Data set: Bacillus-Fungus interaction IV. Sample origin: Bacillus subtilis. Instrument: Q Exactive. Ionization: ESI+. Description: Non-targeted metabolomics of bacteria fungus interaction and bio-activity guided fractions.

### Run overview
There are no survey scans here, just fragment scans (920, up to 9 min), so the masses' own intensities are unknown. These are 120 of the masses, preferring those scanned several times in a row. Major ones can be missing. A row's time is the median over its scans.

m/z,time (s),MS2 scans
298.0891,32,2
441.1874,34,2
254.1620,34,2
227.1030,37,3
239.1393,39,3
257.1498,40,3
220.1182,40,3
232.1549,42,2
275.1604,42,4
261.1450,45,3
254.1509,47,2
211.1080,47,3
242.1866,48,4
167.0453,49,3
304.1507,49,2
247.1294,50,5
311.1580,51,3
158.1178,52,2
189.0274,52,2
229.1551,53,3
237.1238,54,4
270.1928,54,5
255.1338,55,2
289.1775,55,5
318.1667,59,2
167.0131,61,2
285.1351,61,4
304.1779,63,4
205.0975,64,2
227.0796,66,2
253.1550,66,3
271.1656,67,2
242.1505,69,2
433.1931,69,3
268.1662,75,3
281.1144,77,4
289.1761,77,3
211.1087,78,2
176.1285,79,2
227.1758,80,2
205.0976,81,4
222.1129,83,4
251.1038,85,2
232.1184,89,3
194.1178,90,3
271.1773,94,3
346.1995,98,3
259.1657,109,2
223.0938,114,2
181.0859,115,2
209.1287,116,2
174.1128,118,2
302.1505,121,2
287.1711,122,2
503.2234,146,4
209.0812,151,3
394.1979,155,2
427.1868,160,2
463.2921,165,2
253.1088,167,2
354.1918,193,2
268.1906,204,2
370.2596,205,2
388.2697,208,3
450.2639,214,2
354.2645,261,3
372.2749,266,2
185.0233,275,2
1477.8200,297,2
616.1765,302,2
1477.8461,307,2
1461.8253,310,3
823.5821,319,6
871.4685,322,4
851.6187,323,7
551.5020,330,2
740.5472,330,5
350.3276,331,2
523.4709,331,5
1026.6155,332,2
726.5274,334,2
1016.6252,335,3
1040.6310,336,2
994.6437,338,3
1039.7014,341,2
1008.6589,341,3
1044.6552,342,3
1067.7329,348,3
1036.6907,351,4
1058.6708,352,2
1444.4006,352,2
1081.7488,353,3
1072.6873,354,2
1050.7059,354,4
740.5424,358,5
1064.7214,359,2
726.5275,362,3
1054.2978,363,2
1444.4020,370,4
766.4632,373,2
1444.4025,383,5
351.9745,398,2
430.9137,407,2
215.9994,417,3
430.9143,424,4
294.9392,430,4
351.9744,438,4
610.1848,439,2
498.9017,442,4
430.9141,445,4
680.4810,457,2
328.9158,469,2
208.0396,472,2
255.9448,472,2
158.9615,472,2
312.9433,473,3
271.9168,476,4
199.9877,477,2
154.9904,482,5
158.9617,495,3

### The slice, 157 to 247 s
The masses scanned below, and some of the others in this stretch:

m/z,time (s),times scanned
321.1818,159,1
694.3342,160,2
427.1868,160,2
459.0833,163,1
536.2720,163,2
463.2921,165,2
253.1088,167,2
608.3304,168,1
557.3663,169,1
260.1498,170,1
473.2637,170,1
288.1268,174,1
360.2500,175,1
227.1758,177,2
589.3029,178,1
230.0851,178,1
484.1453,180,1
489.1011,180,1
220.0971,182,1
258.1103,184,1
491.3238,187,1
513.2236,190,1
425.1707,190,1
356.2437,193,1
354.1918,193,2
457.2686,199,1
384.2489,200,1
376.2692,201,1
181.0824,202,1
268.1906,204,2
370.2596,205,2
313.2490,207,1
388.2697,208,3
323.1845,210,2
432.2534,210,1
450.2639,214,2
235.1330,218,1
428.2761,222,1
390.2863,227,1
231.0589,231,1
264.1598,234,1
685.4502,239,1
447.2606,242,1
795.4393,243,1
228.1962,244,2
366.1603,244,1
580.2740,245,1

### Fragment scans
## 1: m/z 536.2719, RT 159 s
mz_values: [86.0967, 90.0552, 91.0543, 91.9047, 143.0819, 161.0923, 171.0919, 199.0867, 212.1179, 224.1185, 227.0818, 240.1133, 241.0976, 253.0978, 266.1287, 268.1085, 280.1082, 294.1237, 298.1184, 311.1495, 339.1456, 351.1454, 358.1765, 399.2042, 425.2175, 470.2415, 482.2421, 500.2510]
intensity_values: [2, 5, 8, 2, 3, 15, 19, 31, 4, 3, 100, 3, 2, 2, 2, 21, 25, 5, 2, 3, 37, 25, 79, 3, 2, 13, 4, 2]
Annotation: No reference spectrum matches. Candidate ion formulas, none certain: C25H38N5O8+, score 0.09. Fragments with one fitting formula: 171.0919 C11H11N2+, 161.0923 C6H13N2O3+, 91.0543 C7H7+.

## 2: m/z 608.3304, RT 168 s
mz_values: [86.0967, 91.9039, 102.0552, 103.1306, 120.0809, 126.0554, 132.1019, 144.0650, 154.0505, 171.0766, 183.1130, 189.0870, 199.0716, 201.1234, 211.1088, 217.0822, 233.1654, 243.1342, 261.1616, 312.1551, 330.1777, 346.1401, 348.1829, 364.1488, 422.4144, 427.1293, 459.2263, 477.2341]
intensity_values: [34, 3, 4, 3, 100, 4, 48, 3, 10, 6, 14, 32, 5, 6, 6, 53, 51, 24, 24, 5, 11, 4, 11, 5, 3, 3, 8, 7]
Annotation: Best ion formula, uncertain: C29H46N5O9+.
Possible structures for C29H45N5O9 [M+H]+ (probability):
  CCC(C)C(NC(=O)C(Cc1ccccc1)NC(=O)C(CO)NC(=O)C(N)CC(C)C)C(=O)NC(CCC(=O)O)C(=O)O (0.04)
  CCC(C)C(NC(=O)C(N)Cc1ccccc1)C(=O)NC(C(=O)NC(CO)C(=O)NC(CCC(=O)O)C(=O)O)C(C)CC (in silico) (0.04)
  CCC(C)C(NC(=O)C(NC(=O)C(CC(=O)O)NC(=O)C(Cc1ccccc1)NC(=O)C(N)CC(C)C)C(C)O)C(=O)O (in silico) (0.03)
  none of these (0.89)
Peak formulas, by exact mass:
  477.2341 = C23H33N4O7+
  312.1551 = C14H22N3O5+
  243.1342 = C11H19N2O4+
  233.1654 = C14H21N2O+
  217.0822 = C8H13N2O5+
  211.1088 = C10H15N2O3+
  201.1234 = C9H17N2O3+
  199.0716 = C8H11N2O4+
  189.0870 = C7H13N2O4+
  183.1130 = C9H15N2O2+
  171.0766 = C7H11N2O3+
  154.0505 = C7H8NO3+
  132.1019 = C6H14NO2+
  126.0554 = C6H8NO2+
  120.0809 = C8H10N+
  102.0552 = C4H8NO2+
  86.0967 = C5H12N+

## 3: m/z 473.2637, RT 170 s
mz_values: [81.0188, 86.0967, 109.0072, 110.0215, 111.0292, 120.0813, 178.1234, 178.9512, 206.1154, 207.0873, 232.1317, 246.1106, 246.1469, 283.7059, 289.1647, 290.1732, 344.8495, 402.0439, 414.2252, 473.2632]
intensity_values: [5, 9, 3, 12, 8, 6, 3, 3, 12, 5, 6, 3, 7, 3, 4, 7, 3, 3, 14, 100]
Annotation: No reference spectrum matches. No formula scored well. Fragments with one fitting formula: 120.0813 C8H10N+, 86.0967 C5H12N+. Possible markers: 120.0813 (phenylalanine immonium), 86.0967 (leucine or isoleucine immonium).

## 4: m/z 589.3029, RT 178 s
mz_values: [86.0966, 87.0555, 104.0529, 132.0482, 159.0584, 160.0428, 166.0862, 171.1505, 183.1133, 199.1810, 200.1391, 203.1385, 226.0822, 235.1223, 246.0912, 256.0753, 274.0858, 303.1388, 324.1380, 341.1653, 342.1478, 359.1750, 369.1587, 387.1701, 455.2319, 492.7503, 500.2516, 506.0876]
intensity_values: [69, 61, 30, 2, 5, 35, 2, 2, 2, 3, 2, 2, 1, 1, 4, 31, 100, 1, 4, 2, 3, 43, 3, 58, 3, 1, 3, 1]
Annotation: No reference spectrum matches. No formula scored well. Fragments with one fitting formula: 87.0555 C3H7N2O+, 86.0966 C5H12N+. Possible markers: 86.0966 (leucine or isoleucine immonium).

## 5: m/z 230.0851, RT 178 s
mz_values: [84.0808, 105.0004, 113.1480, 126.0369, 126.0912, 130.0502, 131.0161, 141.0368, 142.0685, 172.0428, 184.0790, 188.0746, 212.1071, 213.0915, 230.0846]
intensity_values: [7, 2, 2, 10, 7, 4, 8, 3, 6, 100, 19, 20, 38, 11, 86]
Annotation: Best ion formula, uncertain: C10H16NO3S+.
Peak formulas, by exact mass:
  230.0846 = C10H16NO3S+ (precursor)
  188.0746 = C8H14NO2S+ (C2H2O lost)
  184.0790 = C9H14NOS+ (CH2O2 lost)
  172.0428 = C7H10NO2S+ (C3H6O lost)
  142.0685 = C7H12NS+ (C3H4O3 lost)
  131.0161 = C5H7O2S+ (C5H9NO lost)
  130.0502 = C5H8NO3+
  126.0912 = C7H12NO+
  126.0369 = C6H8NS+
  84.0808 = C5H10N+

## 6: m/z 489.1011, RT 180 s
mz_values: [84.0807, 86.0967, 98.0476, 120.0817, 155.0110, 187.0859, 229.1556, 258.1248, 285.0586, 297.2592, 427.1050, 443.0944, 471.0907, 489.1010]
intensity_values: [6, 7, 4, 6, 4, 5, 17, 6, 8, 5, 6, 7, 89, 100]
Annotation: C21H22NaO12+; most likely C21H22O12 as [M+Na]+. No structure assigned. Another ion of the same compound would help confirm this.
Peak formulas, by exact mass:
  489.1010 = C21H22NaO12+ (precursor)
  471.0907 = C21H20NaO11+ (H2O lost)
  443.0944 = C20H20NaO10+ (CH2O2 lost)
  285.0586 = C10H14NaO8+

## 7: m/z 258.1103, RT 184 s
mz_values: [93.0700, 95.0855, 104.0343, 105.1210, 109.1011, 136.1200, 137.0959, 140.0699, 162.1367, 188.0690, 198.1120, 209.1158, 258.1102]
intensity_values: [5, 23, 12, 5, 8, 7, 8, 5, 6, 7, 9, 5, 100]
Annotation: Best ion formula, uncertain: C13H17NNaO3+.
Peak formulas, by exact mass:
  258.1102 = C13H17NNaO3+ (precursor)
  198.1120 = C10H16NO3+ (C3HNa lost)
  188.0690 = C9H11NNaO2+ (C4H6O lost)
  140.0699 = C7H10NO2+
  137.0959 = C9H13O+
  109.1011 = C8H13+
  104.0343 = C3H6NO3+
  95.0855 = C7H11+
  93.0700 = C7H9+

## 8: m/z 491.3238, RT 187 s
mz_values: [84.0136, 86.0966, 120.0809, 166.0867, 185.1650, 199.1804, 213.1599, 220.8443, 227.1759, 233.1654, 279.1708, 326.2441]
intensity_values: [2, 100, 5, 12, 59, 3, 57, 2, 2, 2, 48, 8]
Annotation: [M+H]+ of C26H42N4O5; a weak lead is CC(C)CC(N)C(=O)NC(CC(C)C)C(=O)NC(C(=O)NC(Cc1ccccc1)C(=O)O)C(C)C or something close to it. Class: Polypeptides.
Peak formulas, by exact mass:
  326.2441 = C17H32N3O3+
  279.1708 = C15H23N2O3+
  213.1599 = C11H21N2O2+
  185.1650 = C10H21N2O+
  166.0867 = C9H12NO2+
  120.0809 = C8H10N+
  86.0966 = C5H12N+

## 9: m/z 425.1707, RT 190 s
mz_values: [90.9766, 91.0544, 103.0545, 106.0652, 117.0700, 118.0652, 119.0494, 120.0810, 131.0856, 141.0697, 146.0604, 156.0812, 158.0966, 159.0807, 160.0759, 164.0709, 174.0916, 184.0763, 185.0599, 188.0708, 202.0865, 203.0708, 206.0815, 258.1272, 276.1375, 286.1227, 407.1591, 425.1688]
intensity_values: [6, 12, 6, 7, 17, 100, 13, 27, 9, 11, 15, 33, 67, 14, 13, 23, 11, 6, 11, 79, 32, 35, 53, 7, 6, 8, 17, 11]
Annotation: C23H25N2O6+; most likely C23H24N2O6 as [M+H]+. No structure assigned. Class: Carboxylic acids and derivatives.
Peak formulas, by exact mass:
  425.1688 = C23H25N2O6+ (precursor)
  407.1591 = C23H23N2O5+ (H2O lost)
  286.1227 = C20H16NO+
  276.1375 = C19H18NO+
  258.1272 = C19H16N+
  206.0815 = C11H12NO3+
  203.0708 = C12H11O3+
  202.0865 = C12H12NO2+
  188.0708 = C11H10NO2+
  185.0599 = C12H9O2+
  184.0763 = C12H10NO+
  174.0916 = C11H12NO+
  164.0709 = C9H10NO2+
  160.0759 = C10H10NO+
  159.0807 = C11H11O+
  158.0966 = C11H12N+
  156.0812 = C11H10N+
  146.0604 = C9H8NO+
  141.0697 = C11H9+
  131.0856 = C10H11+
  120.0810 = C8H10N+
  119.0494 = C8H7O+
  118.0652 = C8H8N+
  117.0700 = C9H9+
  106.0652 = C7H8N+
  103.0545 = C8H7+
  91.0544 = C7H7+

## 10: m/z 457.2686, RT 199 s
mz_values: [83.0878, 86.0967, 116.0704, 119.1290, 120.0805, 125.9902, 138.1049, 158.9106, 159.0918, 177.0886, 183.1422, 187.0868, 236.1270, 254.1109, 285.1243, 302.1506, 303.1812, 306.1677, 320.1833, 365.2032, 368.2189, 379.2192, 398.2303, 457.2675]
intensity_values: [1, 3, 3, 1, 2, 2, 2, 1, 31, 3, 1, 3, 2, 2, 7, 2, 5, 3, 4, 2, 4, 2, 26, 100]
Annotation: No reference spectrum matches. No formula scored well. Fragments with one fitting formula: 159.0918 C10H11N2+, 116.0704 C5H10NO2+, 86.0967 C5H12N+. Possible markers: 159.0918 (tryptophan immonium).

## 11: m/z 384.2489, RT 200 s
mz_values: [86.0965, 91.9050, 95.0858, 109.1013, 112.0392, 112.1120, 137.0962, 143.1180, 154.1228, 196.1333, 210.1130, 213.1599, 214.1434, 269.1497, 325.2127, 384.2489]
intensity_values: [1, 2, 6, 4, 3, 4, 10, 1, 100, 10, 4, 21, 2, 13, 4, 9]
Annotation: C19H34N3O5+; most likely C19H33N3O5 as [M+H]+. No structure assigned. Class: Carboxylic acids and derivatives.
Peak formulas, by exact mass:
  384.2489 = C19H34N3O5+ (precursor)
  269.1497 = C13H21N2O4+
  213.1599 = C11H21N2O2+
  210.1130 = C11H16NO3+
  196.1333 = C11H18NO2+
  154.1228 = C9H16NO+
  137.0962 = C9H13O+
  112.1120 = C7H14N+
  95.0858 = C7H11+

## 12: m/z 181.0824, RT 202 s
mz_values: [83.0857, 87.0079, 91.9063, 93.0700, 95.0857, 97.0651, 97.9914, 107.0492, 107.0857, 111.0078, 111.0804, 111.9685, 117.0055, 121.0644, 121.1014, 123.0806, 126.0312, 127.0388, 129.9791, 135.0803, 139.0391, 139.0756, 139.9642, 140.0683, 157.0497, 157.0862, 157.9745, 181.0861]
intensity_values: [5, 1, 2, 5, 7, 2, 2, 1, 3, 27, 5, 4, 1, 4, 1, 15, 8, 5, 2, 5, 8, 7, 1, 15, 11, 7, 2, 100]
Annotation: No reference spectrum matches. No formula scored well. Fragments with one fitting formula: 157.0862 C8H13O3+, 97.0651 C6H9O+, 95.0857 C7H11+, 87.0079 C3H3O3+, 83.0857 C6H11+.

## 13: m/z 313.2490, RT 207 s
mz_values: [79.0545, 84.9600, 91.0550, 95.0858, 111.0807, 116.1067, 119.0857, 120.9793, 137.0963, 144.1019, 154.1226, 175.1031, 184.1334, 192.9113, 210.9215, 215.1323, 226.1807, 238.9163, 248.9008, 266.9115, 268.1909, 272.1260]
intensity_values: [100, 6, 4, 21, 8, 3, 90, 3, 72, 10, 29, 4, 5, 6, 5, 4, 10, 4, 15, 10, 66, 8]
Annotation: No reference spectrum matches. Candidate ion formulas, none certain: C17H33N2O3+, score 0.57. The first would be C17H32N2O3 as [M+H]+. Assuming C17H33N2O3+: fragment formulas: 268.1909 C15H26NO3+, 226.1807 C13H24NO2+, 184.1334 C10H18NO2+, 154.1226 C9H16NO+, 144.1019 C7H14NO2+, 137.0963 C9H13O+, 119.0857 C9H11+, 111.0807 C7H11O+, 95.0858 C7H11+, 79.0545 C6H7+. Mass differences fit C2H7N to 268.1909.

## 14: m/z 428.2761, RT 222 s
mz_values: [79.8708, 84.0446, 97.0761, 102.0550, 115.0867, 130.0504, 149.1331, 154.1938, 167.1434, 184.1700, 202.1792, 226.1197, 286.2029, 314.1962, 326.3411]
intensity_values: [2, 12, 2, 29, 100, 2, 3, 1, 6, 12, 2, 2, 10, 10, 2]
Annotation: C21H38N3O6+; most likely C21H37N3O6 as [M+H]+. No structure assigned. Class: Carboxylic acids and derivatives.
Possible structures for C21H37N3O6 [M+H]+ (probability):
  CCCCCCCCC(O)CC(=O)NC(CCC(=O)O)C(=O)N1CCCC1C(N)=O (in silico) (0.14)
  none of these (0.86)
Peak formulas, by exact mass:
  314.1962 = C16H28NO5+
  286.2029 = C15H28NO4+
  184.1700 = C11H22NO+
  167.1434 = C11H19O+
  115.0867 = C5H11N2O+
  102.0550 = C4H8NO2+
  84.0446 = C4H6NO+

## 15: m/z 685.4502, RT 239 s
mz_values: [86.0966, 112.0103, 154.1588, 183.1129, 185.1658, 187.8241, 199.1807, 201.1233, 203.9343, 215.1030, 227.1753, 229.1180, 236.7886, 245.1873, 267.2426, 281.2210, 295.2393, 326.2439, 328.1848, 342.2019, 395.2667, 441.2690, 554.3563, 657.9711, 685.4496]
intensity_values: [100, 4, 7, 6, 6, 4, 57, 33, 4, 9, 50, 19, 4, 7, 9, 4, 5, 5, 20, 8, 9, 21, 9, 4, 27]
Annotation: C33H61N6O9+; most likely C33H60N6O9 as [M+H]+. No structure assigned. Class: Carboxylic acids and derivatives.
Peak formulas, by exact mass:
  685.4496 = C33H61N6O9+ (precursor)
  554.3563 = C27H48N5O7+
  395.2667 = C20H35N4O4+
  342.2019 = C16H28N3O5+
  326.2439 = C17H32N3O3+
  295.2393 = C17H31N2O2+
  267.2426 = C16H31N2O+
  245.1873 = C12H25N2O3+
  229.1180 = C10H17N2O4+
  227.1753 = C12H23N2O2+
  215.1030 = C9H15N2O4+
  201.1233 = C9H17N2O3+
  199.1807 = C11H23N2O+
  185.1658 = C10H21N2O+
  183.1129 = C9H15N2O2+
  154.1588 = C10H20N+
  86.0966 = C5H12N+

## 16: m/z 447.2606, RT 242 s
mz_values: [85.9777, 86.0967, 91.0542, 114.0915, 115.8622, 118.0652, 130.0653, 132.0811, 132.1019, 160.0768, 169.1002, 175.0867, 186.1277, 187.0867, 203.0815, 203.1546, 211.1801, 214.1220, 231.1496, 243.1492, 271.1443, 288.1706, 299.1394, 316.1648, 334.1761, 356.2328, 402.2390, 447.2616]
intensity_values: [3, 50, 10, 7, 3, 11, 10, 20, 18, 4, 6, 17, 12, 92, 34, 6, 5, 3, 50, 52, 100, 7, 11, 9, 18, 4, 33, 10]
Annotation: C23H35N4O5+; most likely C23H34N4O5 as [M+H]+. No structure assigned.
Peak formulas, by exact mass:
  447.2616 = C23H35N4O5+ (precursor)
  402.2390 = C22H32N3O4+ (CH3NO lost)
  356.2328 = C21H30N3O2+ (C2H5NO3 lost)
  334.1761 = C17H24N3O4+
  316.1648 = C17H22N3O3+
  299.1394 = C17H19N2O3+
  288.1706 = C16H22N3O2+
  271.1443 = C16H19N2O2+
  243.1492 = C15H19N2O+
  231.1496 = C14H19N2O+
  211.1801 = C12H23N2O+
  203.1546 = C13H19N2+
  203.0815 = C11H11N2O2+
  187.0867 = C11H11N2O+
  186.1277 = C13H16N+
  175.0867 = C10H11N2O+
  132.1019 = C6H14NO2+
  132.0811 = C9H10N+
  130.0653 = C9H8N+
  118.0652 = C8H8N+
  114.0915 = C6H12NO+
  91.0542 = C7H7+
  86.0967 = C5H12N+

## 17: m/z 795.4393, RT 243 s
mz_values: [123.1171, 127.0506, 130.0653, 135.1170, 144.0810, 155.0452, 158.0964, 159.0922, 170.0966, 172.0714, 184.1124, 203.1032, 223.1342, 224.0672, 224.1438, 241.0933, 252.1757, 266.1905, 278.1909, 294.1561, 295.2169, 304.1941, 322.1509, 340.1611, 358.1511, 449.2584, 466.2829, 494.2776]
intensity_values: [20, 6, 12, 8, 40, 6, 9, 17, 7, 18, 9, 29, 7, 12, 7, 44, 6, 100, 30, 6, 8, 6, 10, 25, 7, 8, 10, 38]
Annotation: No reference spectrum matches. No formula scored well. Fragments with one fitting formula: 172.0714 C6H10N3O3+, 170.0966 C12H12N+, 159.0922 C10H11N2+, 158.0964 C11H12N+, 155.0452 C6H7N2O3+, 144.0810 C10H10N+, 135.1170 C10H15+, 130.0653 C9H8N+, 127.0506 C5H7N2O2+, 123.1171 C9H15+. Possible markers: 159.0922 (tryptophan immonium).

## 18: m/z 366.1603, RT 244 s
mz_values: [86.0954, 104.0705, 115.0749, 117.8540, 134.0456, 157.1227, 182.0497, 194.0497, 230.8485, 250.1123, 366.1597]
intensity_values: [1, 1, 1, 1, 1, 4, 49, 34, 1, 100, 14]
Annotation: C16H24N5O3S+; most likely C16H23N5O3S as [M+H]+. No structure assigned. Class: Purine nucleosides.
Possible structures for C16H23N5O3S [M+H]+ (probability):
  CSc1nc(NCC=C(C)C)c2ncn(C3CC(O)C(CO)O3)c2n1 (in silico) (0.19)
  none of these (0.81)
Peak formulas, by exact mass:
  366.1597 = C16H24N5O3S+ (precursor)
  250.1123 = C11H16N5S+
  194.0497 = C7H8N5S+
  182.0497 = C6H8N5S+
  157.1227 = C9H17O2+

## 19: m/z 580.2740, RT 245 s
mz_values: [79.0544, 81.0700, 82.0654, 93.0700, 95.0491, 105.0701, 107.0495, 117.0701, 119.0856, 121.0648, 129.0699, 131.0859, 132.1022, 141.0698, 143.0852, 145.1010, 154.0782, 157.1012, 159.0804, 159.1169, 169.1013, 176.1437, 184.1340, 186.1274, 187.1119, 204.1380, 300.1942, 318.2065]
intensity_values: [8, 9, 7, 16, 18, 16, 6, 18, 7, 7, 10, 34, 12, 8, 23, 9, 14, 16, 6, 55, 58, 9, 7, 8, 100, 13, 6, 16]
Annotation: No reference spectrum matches. Candidate ion formulas, none certain: C29H42NO11+, score 0.22; C22H47NO14P+, score 0.09. Fragments with one fitting formula: 169.1013 C13H13+, 159.1169 C12H15+, 157.1012 C12H13+, 145.1010 C11H13+, 143.0852 C11H11+, 141.0698 C11H9+, 132.1022 C6H14NO2+, 131.0859 C10H11+, 129.0699 C10H9+, 119.0856 C9H11+, 117.0701 C9H9+, 107.0495 C7H7O+, 105.0701 C8H9+, 93.0700 C7H9+, 82.0654 C5H8N+, 81.0700 C6H9+, 79.0544 C6H7+.

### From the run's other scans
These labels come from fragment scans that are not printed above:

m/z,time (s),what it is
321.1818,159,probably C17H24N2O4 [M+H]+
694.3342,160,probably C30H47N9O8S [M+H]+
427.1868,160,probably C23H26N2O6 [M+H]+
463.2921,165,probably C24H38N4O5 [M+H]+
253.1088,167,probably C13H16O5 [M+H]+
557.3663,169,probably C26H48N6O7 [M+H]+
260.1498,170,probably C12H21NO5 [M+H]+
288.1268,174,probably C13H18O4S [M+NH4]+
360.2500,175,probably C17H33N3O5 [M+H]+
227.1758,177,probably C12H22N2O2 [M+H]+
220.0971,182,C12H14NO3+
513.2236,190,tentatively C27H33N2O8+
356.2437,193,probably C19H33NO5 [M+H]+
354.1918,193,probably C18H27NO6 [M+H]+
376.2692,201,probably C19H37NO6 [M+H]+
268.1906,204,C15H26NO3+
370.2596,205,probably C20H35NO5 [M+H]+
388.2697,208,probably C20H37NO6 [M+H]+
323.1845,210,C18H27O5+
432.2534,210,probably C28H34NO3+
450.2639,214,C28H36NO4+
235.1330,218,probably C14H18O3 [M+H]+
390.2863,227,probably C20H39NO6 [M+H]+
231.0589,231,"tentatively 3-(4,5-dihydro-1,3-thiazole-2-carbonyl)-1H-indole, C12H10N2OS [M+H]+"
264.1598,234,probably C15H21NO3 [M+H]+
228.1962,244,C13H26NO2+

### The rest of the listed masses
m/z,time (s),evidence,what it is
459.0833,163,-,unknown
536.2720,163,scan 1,unknown
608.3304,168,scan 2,tentatively C29H46N5O9+
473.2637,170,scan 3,unknown
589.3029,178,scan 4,unknown
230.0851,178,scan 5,tentatively C10H16NO3S+
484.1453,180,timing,probably [M+NH4]+ of the molecule that gives 489.1011 (C21H22O12)
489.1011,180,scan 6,probably C21H22O12 [M+Na]+
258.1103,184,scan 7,tentatively C13H17NNaO3+
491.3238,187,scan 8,"tentatively CC(C)CC(N)C(=O)NC(CC(C)C)C(=O)NC(C(=O)NC(Cc1ccccc1)C(=O)O)C(C)C or an isomer, C26H42N4O5 [M+H]+"
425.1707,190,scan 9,probably C23H24N2O6 [M+H]+
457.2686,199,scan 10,unknown
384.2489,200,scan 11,probably C19H33N3O5 [M+H]+
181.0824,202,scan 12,unknown
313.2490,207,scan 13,unknown
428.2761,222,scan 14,probably C21H37N3O6 [M+H]+
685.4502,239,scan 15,probably C33H60N6O9 [M+H]+
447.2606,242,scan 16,probably C23H34N4O5 [M+H]+
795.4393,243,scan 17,unknown
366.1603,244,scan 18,probably C16H23N5O3S [M+H]+
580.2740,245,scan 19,unknown

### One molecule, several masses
- At 180 s, 2 masses probably come from one molecule, C21H22O12: 489.1011 [M+Na]+ and 484.1453 [M+NH4]+.